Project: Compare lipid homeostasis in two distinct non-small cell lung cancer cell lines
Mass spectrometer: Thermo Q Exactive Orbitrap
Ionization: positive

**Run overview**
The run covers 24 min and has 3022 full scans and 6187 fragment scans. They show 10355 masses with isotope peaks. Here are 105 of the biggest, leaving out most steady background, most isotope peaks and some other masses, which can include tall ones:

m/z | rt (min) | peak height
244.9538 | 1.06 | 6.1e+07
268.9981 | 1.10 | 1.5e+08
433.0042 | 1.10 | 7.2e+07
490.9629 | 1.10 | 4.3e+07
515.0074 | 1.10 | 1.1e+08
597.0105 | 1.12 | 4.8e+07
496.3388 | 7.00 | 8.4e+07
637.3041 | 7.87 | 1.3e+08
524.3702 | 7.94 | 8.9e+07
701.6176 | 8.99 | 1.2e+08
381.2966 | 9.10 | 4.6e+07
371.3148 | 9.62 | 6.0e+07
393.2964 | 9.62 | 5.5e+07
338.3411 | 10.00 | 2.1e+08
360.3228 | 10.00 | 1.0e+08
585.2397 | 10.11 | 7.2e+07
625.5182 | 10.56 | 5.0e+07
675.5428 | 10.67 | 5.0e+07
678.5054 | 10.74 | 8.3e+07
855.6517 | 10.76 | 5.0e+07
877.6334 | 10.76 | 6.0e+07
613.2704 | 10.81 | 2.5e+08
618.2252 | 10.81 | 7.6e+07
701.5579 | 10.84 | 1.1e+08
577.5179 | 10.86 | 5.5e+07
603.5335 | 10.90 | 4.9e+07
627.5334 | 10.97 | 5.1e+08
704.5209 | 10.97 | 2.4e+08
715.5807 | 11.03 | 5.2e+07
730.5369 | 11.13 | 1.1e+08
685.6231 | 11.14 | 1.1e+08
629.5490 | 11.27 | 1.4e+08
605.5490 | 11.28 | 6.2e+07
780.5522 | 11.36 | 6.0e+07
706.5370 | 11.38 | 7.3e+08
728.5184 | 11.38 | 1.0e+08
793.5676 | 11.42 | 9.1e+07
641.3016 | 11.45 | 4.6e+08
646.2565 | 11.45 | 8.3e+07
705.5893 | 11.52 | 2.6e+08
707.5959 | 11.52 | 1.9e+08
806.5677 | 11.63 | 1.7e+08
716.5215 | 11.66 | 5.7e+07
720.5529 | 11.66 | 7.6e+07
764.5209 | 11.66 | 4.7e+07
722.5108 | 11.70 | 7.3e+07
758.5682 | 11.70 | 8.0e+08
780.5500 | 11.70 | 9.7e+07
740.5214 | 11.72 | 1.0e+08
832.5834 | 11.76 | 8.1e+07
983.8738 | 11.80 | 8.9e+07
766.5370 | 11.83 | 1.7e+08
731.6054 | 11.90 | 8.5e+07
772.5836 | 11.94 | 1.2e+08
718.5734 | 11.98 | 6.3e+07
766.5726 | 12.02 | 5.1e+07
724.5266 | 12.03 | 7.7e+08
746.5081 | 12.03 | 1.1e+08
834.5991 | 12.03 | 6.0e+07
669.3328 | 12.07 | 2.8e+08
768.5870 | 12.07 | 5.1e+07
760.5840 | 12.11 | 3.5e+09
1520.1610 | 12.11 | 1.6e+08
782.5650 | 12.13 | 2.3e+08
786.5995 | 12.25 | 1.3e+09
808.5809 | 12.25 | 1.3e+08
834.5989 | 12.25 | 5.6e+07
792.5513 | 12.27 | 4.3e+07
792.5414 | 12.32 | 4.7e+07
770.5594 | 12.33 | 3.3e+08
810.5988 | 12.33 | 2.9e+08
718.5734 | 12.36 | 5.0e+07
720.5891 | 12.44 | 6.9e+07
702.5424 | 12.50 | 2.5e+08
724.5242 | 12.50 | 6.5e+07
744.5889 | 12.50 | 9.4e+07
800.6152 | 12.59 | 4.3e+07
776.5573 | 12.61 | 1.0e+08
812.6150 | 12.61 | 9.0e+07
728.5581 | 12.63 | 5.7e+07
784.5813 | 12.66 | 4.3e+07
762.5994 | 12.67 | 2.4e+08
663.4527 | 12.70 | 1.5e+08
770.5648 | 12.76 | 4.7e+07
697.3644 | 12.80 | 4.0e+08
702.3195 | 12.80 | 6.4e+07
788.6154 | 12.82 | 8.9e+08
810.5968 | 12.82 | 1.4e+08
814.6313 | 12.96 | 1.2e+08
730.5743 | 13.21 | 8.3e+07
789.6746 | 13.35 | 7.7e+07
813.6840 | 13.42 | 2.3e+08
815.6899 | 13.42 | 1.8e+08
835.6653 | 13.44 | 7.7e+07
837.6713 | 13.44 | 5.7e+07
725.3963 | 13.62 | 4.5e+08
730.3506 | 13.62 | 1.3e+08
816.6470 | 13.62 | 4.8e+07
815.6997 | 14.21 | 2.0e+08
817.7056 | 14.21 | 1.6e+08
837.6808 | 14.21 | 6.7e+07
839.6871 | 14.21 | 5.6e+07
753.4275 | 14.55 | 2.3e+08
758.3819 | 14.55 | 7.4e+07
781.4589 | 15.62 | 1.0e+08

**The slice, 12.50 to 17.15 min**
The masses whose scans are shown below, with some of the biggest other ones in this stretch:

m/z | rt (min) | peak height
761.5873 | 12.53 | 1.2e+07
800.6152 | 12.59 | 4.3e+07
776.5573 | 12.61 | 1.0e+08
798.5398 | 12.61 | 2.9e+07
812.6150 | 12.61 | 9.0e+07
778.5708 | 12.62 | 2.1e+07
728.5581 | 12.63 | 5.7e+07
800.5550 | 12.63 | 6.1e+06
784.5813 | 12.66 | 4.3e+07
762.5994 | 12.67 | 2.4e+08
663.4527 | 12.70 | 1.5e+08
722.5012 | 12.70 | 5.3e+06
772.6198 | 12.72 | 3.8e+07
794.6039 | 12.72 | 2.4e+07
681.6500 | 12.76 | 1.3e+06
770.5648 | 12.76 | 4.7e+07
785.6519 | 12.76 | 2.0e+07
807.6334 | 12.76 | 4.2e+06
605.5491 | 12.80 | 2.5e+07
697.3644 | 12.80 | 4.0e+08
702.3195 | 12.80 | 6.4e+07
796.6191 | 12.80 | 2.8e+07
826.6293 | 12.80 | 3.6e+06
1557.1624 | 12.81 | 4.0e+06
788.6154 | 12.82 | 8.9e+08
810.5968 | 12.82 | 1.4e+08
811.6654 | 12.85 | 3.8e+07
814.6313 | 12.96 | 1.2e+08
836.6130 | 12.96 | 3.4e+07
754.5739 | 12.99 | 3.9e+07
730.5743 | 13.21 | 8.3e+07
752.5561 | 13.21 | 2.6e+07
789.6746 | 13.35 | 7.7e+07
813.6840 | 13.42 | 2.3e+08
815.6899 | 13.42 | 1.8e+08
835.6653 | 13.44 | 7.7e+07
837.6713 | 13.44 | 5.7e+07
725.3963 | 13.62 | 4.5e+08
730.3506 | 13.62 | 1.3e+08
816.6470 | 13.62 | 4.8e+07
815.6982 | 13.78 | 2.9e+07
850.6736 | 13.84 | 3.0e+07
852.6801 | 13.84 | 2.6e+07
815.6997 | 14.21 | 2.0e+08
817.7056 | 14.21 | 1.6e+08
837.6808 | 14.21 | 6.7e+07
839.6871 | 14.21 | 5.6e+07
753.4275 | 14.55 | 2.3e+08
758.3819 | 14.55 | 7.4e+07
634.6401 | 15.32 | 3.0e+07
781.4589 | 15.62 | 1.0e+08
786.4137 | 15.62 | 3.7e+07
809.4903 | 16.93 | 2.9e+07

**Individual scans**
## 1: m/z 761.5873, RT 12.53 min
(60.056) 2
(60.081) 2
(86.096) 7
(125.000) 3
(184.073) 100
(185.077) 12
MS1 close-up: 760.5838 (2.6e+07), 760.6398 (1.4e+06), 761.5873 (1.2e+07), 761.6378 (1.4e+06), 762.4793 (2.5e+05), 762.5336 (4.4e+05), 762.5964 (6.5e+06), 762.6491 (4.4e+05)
Probably PC 34:1, C42H82NO8P, as [M+H]+. What was isolated is the M+1 isotope of that ion. (p = 0.87)

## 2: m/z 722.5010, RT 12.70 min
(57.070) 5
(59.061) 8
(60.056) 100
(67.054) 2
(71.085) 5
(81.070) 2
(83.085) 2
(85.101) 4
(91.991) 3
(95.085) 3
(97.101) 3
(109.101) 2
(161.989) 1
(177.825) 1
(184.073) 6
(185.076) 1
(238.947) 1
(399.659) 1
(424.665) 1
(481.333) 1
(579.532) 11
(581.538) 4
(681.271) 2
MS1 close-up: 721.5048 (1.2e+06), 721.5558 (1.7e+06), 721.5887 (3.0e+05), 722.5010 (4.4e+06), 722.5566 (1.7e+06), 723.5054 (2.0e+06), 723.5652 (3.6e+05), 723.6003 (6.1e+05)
Small ions: 59.061 C2H7N2+, 57.070 C4H9+. Formula: undetermined. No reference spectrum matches.

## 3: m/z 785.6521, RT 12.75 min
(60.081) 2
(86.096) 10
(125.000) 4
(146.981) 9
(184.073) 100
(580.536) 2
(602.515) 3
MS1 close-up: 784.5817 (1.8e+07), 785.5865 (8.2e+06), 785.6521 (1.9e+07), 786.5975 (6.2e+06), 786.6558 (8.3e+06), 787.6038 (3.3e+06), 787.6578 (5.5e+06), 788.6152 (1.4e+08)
[M+H]+ of SM 40:2;O2, C45H89N2O6P. (p = 0.96).
Peaks: 86.096 C5H12N+; 125.000 C2H6O4P+; 184.073 C5H15NO4P+

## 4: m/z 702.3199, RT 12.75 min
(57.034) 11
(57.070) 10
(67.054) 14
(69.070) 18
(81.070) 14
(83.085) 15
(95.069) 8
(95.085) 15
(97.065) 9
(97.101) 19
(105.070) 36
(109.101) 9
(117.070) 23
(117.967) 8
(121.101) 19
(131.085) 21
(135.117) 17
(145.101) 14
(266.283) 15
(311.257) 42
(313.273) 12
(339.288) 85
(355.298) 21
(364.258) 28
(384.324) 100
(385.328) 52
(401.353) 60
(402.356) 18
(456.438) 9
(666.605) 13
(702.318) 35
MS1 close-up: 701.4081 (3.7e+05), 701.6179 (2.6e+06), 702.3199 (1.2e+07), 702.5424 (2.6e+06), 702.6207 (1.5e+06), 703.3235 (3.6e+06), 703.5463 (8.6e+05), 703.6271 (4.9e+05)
Small ions: 145.101 C11H13+, 135.117 C10H15+, 131.085 C10H11+, 121.101 C9H13+, 117.070 C9H9+, 109.101 C8H13+, 105.070 C8H9+, 97.101 C7H13+, 97.065 C6H9O+, 95.085 C7H11+, 83.085 C6H11+, 81.070 C6H9+, 69.070 C5H9+, 67.054 C5H7+, 57.070 C4H9+, 57.034 C3H5O+. Formula: undetermined. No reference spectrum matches.

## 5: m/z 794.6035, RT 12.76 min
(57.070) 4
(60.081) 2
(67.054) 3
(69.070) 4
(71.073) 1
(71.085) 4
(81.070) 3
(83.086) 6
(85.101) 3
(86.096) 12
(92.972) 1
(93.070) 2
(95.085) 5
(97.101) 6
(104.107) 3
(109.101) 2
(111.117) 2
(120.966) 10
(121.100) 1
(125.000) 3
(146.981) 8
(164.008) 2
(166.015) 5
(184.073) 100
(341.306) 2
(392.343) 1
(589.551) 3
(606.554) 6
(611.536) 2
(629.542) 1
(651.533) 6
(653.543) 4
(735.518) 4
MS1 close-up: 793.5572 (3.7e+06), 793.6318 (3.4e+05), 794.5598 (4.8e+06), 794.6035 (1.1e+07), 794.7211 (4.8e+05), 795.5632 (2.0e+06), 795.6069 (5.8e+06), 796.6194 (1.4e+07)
Ion formula C44H86NNaO7P+; adduct and structure open. (p = 0.95). Class: Glycerophospholipids. Another ion of the same compound would help confirm this.
Peaks: 57.070 C4H9+; 71.085 C5H11+; 83.086 C6H11+; 86.096 C5H12N+; 95.085 C7H11+; 97.101 C7H13+; 146.981 C2H5NaO4P+

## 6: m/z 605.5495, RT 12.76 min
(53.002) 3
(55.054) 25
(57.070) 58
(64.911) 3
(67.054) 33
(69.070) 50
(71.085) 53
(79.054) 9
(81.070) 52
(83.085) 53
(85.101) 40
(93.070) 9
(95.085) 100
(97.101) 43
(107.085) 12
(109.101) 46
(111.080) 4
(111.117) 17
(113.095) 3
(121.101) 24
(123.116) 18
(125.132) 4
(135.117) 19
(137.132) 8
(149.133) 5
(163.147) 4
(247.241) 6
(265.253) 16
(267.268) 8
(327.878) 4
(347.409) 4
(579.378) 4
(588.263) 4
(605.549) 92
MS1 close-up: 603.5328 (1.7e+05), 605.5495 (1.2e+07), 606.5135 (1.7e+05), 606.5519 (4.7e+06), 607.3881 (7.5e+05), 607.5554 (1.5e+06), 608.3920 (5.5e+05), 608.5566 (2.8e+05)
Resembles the [M+H-H2O]+ spectrum of DG 34:1 (m/z 577.5190); the precursor differs by +C2H4. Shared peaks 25, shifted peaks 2. Ion formula C39H73O4+. Most simply C2H4 more (chain two carbons longer, or two methyls), position undetermined.
Peaks: 55.054 C4H7+; 57.070 C4H9+; 67.054 C5H7+; 69.070 C5H9+; 71.085 C5H11+; 79.054 C6H7+; 81.070 C6H9+; 83.085 C6H11+; 85.101 C6H13+; 93.070 C7H9+; 95.085 C7H11+; 97.101 C7H13+; 107.085 C8H11+; 109.101 C8H13+; 111.080 C7H11O+; 111.117 C8H15+; 113.095 C7H13O+; 121.101 C9H13+; 123.116 C9H15+; 125.132 C9H17+; 135.117 C10H15+; 137.132 C10H17+; 149.133 C11H17+; 163.147 C12H19+; 247.241 C18H31+; 265.253 C18H33O+; 267.268 C18H35O+; 605.549 C39H73O4+ (precursor)

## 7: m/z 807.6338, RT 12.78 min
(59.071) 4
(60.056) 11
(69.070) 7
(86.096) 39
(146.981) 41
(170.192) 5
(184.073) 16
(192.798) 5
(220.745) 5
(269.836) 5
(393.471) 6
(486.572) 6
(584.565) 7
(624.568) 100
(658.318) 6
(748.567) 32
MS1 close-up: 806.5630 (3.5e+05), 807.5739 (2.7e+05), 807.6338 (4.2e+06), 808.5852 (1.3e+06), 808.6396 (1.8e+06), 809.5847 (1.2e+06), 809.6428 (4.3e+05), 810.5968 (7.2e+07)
Elutes with scan 3, and together they fit one molecule, C45H89N2O6P, as [M+H]+ there and [M+Na]+ here. Probably SM 40:2;O2, C45H89N2O6P, as [M+Na]+. (p = 0.88).
Peaks: 69.070 C5H9+; 86.096 C5H12N+; 146.981 C2H5NaO4P+; 624.568 C40H75NNaO2+ loss of C5H14NO4P

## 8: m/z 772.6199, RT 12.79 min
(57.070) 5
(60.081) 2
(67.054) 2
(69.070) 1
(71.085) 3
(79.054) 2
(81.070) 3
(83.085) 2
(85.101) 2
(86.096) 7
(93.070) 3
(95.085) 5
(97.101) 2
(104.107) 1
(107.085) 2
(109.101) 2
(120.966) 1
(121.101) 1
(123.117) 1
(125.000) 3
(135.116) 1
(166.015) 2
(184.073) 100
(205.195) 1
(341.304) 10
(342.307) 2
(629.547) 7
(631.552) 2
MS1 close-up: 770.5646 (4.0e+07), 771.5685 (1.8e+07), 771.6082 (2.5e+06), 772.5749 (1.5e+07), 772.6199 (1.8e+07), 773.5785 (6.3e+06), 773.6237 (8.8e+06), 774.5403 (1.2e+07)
Level 3: PC O-36:2 | C44H86NO7P | [M+H]+. Only the total of carbons and double bonds is known.
Peaks: 57.070 C4H9+; 86.096 C5H12N+; 95.085 C7H11+; 184.073 C5H15NO4P+; 341.304 C21H41O3+; 629.547 C41H73O4+

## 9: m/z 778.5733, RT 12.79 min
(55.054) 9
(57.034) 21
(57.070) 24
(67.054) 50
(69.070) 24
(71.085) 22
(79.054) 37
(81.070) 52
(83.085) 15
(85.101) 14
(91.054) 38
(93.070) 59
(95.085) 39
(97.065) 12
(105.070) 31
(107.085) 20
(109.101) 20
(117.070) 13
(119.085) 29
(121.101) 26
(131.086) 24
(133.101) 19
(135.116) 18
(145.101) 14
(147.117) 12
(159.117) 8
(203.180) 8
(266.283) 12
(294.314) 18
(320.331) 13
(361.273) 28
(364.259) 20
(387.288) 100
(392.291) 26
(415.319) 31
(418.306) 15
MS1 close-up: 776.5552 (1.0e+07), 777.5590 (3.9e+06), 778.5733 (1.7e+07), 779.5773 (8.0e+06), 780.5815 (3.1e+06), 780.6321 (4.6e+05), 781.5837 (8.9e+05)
Tentatively the lipid PE O-40:6 (C45H80NO7P, [M+H]+). (p = 0.54).
Peaks: 55.054 C4H7+; 57.034 C3H5O+; 57.070 C4H9+; 67.054 C5H7+; 69.070 C5H9+; 71.085 C5H11+; 79.054 C6H7+; 81.070 C6H9+; 83.085 C6H11+; 85.101 C6H13+; 91.054 C7H7+; 93.070 C7H9+; 95.085 C7H11+; 97.065 C6H9O+; 105.070 C8H9+; 107.085 C8H11+; 109.101 C8H13+; 117.070 C9H9+; 119.085 C9H11+; 121.101 C9H13+; 131.086 C10H11+; 133.101 C10H13+; 135.116 C10H15+; 145.101 C11H13+; 147.117 C11H15+; 159.117 C12H15+; 266.283 C18H36N+; 294.314 C20H40N+; 320.331 C22H42N+; 361.273 C23H37O3+; 364.259 C18H39NO4P+; 387.288 C25H39O3+; 392.291 C20H43NO4P+; 415.319 C27H43O3+; 418.306 C22H45NO4P+

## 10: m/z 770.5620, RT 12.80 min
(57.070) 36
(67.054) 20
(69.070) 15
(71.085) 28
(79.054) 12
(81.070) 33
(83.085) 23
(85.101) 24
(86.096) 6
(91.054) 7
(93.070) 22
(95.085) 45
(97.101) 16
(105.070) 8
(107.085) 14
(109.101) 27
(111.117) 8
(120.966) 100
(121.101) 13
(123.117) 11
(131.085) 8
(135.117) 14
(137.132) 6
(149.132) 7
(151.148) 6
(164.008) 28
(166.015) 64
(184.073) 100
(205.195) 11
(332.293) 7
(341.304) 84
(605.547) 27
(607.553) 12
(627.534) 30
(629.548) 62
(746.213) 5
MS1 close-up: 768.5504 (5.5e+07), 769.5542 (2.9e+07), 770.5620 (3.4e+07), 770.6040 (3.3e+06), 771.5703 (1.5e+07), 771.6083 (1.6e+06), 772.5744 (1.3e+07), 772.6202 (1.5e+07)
Small ions: 151.148 C11H19+, 149.132 C11H17+, 137.132 C10H17+, 135.117 C10H15+, 131.085 C10H11+, 123.117 C9H15+, 121.101 C9H13+, 111.117 C8H15+, 109.101 C8H13+, 107.085 C8H11+, 105.070 C8H9+, 97.101 C7H13+, 95.085 C7H11+, 93.070 C7H9+, 91.054 C7H7+, 86.096 C5H12N+, 85.101 C6H13+, 83.085 C6H11+, 81.070 C6H9+, 79.054 C6H7+, 71.085 C5H11+, 69.070 C5H9+, 67.054 C5H7+, 57.070 C4H9+. Formula: undetermined. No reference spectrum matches.

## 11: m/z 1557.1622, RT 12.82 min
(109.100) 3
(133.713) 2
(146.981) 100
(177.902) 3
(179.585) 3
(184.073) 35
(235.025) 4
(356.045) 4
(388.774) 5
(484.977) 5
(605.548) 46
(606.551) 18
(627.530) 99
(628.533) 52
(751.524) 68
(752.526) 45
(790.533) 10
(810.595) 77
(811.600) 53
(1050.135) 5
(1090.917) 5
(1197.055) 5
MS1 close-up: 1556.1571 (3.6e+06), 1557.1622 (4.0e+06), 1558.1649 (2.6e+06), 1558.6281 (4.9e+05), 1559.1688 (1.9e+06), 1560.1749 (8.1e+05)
Tentative composition C86H164N3O16P2+. Another ion of the same compound would help confirm this. Much of the strong signal is not assigned to this ion.

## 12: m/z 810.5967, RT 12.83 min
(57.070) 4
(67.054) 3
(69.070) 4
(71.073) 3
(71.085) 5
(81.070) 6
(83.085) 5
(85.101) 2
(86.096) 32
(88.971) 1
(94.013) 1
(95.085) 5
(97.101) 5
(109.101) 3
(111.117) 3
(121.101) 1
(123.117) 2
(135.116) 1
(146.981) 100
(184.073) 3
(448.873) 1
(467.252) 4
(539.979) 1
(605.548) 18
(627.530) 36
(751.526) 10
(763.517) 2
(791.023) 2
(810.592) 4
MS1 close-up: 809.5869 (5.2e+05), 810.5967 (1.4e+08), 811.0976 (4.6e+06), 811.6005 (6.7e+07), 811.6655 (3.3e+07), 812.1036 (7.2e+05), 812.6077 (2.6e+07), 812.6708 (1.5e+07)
[M+Na]+ of PC 36:1, C44H86NO8P. Another ion of the same compound would help confirm this. (p = 0.90).
Peaks: 57.070 C4H9+; 71.085 C5H11+; 81.070 C6H9+; 83.085 C6H11+; 86.096 C5H12N+; 95.085 C7H11+; 97.101 C7H13+; 146.981 C2H5NaO4P+; 627.530 C39H72NaO4+ loss of C5H14NO4P; 751.526 C41H77NaO8P+ loss of C3H9N; 810.592 C44H86NNaO8P+ (precursor)

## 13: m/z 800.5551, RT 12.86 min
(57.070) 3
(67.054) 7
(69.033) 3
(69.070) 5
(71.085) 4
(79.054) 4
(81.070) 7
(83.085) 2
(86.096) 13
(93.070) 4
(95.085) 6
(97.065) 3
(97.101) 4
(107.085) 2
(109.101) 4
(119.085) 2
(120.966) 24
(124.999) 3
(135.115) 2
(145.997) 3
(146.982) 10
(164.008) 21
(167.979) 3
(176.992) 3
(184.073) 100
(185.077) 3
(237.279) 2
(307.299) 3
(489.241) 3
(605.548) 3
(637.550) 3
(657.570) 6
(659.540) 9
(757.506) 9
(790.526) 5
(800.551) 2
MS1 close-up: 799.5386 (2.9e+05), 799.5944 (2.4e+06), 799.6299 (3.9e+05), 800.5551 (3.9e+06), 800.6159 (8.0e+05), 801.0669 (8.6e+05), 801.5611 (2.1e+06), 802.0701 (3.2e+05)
Comes out with scan 9, and together they fit one molecule, C45H80NO7P, as [M+H]+ there and [M+Na]+ here. The ion is then C45H80NNaO7P+.
Peaks: 67.054 C5H7+; 69.070 C5H9+; 81.070 C6H9+; 86.096 C5H12N+; 95.085 C7H11+; 97.101 C7H13+; 146.982 C2H5NaO4P+; 164.008 C2H8NNaO4P+; 800.551 C45H80NNaO7P+ (precursor)

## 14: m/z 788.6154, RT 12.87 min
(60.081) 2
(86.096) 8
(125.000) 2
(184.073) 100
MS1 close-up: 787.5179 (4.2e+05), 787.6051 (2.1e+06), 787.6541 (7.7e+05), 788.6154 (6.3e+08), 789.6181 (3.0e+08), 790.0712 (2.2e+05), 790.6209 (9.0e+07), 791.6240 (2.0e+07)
Elutes with scan 12, and together they fit one molecule, C44H86NO8P, as [M+Na]+ there and [M+H]+ here. [M+H]+ of PC 36:1, C44H86NO8P. (p = 0.96).
Peaks: 86.096 C5H12N+; 184.073 C5H15NO4P+

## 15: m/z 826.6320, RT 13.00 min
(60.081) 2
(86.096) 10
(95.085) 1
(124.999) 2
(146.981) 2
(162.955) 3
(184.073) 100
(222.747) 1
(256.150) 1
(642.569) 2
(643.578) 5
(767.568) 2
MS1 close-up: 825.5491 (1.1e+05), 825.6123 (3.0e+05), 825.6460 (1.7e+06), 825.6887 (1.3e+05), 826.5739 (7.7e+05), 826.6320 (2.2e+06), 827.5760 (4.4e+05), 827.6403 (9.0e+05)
Tentative composition C47H89NO8P+.
Peaks: 86.096 C5H12N+; 184.073 C5H15NO4P+

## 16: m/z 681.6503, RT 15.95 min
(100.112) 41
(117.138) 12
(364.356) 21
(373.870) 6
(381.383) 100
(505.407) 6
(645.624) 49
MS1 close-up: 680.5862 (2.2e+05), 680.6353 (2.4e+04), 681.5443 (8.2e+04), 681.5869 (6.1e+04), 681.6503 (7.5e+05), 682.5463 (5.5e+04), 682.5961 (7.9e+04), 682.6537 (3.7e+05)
Likely formula C42H84N2O4 ([M+H]+, ion C42H85N2O4+). (p = 0.99). Class: Fatty Acyls.
Peaks: 100.112 C6H14N+; 117.138 C6H17N2+; 364.356 C24H46NO+; 381.383 C24H49N2O+

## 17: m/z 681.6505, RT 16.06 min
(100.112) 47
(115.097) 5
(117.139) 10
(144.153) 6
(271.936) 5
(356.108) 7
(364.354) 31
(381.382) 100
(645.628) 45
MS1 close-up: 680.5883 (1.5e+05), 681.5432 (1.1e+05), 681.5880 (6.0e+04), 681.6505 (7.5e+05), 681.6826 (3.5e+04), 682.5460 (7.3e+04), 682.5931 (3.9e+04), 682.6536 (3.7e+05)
Likely formula C42H84N2O4 ([M+H]+, ion C42H85N2O4+). (p = 0.99).
Peaks: 100.112 C6H14N+; 117.139 C6H17N2+; 381.382 C24H49N2O+; 645.628 C42H81N2O2+ loss of 2 H2O

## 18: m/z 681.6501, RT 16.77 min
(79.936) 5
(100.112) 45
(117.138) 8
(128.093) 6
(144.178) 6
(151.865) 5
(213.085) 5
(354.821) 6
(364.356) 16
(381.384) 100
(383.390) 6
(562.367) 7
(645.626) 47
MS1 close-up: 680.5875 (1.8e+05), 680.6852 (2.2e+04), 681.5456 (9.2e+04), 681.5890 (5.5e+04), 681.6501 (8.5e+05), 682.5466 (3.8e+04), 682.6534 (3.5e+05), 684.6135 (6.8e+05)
Likely formula C42H84N2O4 ([M+H]+, ion C42H85N2O4+). (p = 0.98).
Peaks: 100.112 C6H14N+; 117.138 C6H17N2+; 364.356 C24H46NO+; 381.384 C24H49N2O+; 645.626 C42H81N2O2+ loss of 2 H2O

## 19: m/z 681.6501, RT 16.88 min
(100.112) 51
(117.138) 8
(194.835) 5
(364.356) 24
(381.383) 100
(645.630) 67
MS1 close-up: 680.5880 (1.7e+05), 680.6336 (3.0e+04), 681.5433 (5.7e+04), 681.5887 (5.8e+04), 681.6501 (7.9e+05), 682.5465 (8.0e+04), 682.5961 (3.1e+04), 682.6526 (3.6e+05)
Likely formula C42H84N2O4 ([M+H]+, ion C42H85N2O4+). (p = 0.99).
Peaks: 100.112 C6H14N+; 117.138 C6H17N2+; 364.356 C24H46NO+; 381.383 C24H49N2O+; 645.630 C42H81N2O2+ loss of 2 H2O

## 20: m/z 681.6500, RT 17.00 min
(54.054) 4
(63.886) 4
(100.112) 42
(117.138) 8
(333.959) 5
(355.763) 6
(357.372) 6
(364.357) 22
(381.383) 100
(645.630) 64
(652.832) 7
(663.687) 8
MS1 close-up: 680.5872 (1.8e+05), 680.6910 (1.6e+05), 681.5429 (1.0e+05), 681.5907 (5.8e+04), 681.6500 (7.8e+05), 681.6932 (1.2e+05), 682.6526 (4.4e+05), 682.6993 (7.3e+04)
Likely formula C42H84N2O4 ([M+H]+, ion C42H85N2O4+). (p = 0.98).
Peaks: 100.112 C6H14N+; 117.138 C6H17N2+; 357.372 C23H49O2+; 364.357 C24H46NO+; 381.383 C24H49N2O+; 645.630 C42H81N2O2+ loss of 2 H2O

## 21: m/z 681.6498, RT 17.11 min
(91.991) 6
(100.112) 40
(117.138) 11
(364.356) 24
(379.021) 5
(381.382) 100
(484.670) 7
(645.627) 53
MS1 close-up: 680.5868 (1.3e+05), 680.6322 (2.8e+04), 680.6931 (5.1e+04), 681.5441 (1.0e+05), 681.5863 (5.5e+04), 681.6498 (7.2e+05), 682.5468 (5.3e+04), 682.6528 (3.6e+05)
Likely formula C42H84N2O4 ([M+H]+, ion C42H85N2O4+). (p = 0.99). Class: Fatty Acyls.
Peaks: 100.112 C6H14N+; 117.138 C6H17N2+; 364.356 C24H46NO+; 381.382 C24H49N2O+; 645.627 C42H81N2O2+ loss of 2 H2O

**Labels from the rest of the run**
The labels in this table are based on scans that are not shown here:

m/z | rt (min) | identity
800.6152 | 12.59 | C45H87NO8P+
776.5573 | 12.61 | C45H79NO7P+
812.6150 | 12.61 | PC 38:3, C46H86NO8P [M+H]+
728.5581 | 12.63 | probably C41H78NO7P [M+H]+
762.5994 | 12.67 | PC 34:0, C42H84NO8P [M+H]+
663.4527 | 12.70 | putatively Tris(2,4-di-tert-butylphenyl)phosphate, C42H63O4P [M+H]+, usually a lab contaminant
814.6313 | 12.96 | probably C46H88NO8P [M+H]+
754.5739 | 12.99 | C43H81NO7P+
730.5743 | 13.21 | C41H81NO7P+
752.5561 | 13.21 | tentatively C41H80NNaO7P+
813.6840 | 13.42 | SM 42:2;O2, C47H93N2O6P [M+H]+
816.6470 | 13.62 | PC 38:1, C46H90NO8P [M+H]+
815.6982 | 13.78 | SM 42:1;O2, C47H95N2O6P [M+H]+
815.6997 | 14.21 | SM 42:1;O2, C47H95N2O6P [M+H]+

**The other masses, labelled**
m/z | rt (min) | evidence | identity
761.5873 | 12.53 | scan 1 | perhaps an isotope peak of C42H83NO8P+
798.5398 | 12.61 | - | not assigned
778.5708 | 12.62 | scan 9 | tentatively PE O-40:6, C45H80NO7P [M+H]+
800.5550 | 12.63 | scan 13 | probably C45H80NNaO7P+
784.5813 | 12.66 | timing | probably [M+Na]+ of the molecule that gives 762.5994 (PC 34:0)
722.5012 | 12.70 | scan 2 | not assigned
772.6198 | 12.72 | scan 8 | PC O-36:2, C44H86NO7P [M+H]+
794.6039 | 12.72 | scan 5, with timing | probably [M+Na]+ of the molecule that gives 772.6198 (PC O-36:2)
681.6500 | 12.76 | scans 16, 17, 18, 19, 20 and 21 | probably C42H84N2O4 [M+H]+
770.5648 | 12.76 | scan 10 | not assigned
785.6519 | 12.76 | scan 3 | SM 40:2;O2, C45H89N2O6P [M+H]+
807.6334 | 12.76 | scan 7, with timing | probably [M+Na]+ of the molecule that gives 785.6519 (SM 40:2;O2)
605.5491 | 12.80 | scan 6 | C39H73O4+
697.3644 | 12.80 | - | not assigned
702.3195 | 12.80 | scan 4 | not assigned
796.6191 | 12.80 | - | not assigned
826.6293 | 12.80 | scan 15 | tentatively C47H89NO8P+
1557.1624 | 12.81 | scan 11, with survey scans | probably an isotope peak of 1556.1600, and not the ion that its scan alone suggests
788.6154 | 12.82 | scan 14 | PC 36:1, C44H86NO8P [M+H]+
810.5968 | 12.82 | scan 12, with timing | probably [M+Na]+ of the molecule that gives 788.6154 (PC 36:1)
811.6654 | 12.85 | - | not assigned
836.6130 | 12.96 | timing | probably [M+Na]+ of the molecule that gives 814.6313 (C46H88NO8P)
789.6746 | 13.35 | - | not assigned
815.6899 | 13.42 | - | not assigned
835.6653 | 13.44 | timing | probably [M+Na]+ of the molecule that gives 813.6840 (SM 42:2;O2)
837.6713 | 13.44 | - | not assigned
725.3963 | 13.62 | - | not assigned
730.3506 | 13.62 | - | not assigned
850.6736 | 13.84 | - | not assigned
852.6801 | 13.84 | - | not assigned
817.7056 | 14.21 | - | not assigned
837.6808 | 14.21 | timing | probably [M+Na]+ of the molecule that gives 815.6997 (SM 42:1;O2)
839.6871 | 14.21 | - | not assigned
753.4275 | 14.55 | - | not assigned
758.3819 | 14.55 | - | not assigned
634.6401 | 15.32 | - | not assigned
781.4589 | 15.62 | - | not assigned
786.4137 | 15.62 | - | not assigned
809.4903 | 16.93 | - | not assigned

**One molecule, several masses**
- At 12.67 min, 2 masses probably come from one molecule, PC 34:0 (C42H84NO8P): 762.5994 [M+H]+ and 784.5813 [M+Na]+.
- At 12.72 min, 2 masses probably come from one molecule, PC O-36:2 (C44H86NO7P): 772.6198 [M+H]+ and 794.6039 [M+Na]+.
- At 12.76 min, 2 masses probably come from one molecule, SM 40:2;O2 (C45H89N2O6P): 785.6519 [M+H]+ and 807.6334 [M+Na]+.
- At 12.82 min, 2 masses probably come from one molecule, PC 36:1 (C44H86NO8P): 788.6154 [M+H]+ and 810.5968 [M+Na]+.
- At 12.96 min, 2 masses probably come from one molecule, C46H88NO8P: 814.6313 [M+H]+ and 836.6130 [M+Na]+.
- At 13.42 min, 2 masses probably come from one molecule, SM 42:2;O2 (C47H93N2O6P): 813.6840 [M+H]+ and 835.6653 [M+Na]+.
- At 14.21 min, 2 masses probably come from one molecule, SM 42:1;O2 (C47H95N2O6P): 815.6997 [M+H]+ and 837.6808 [M+Na]+.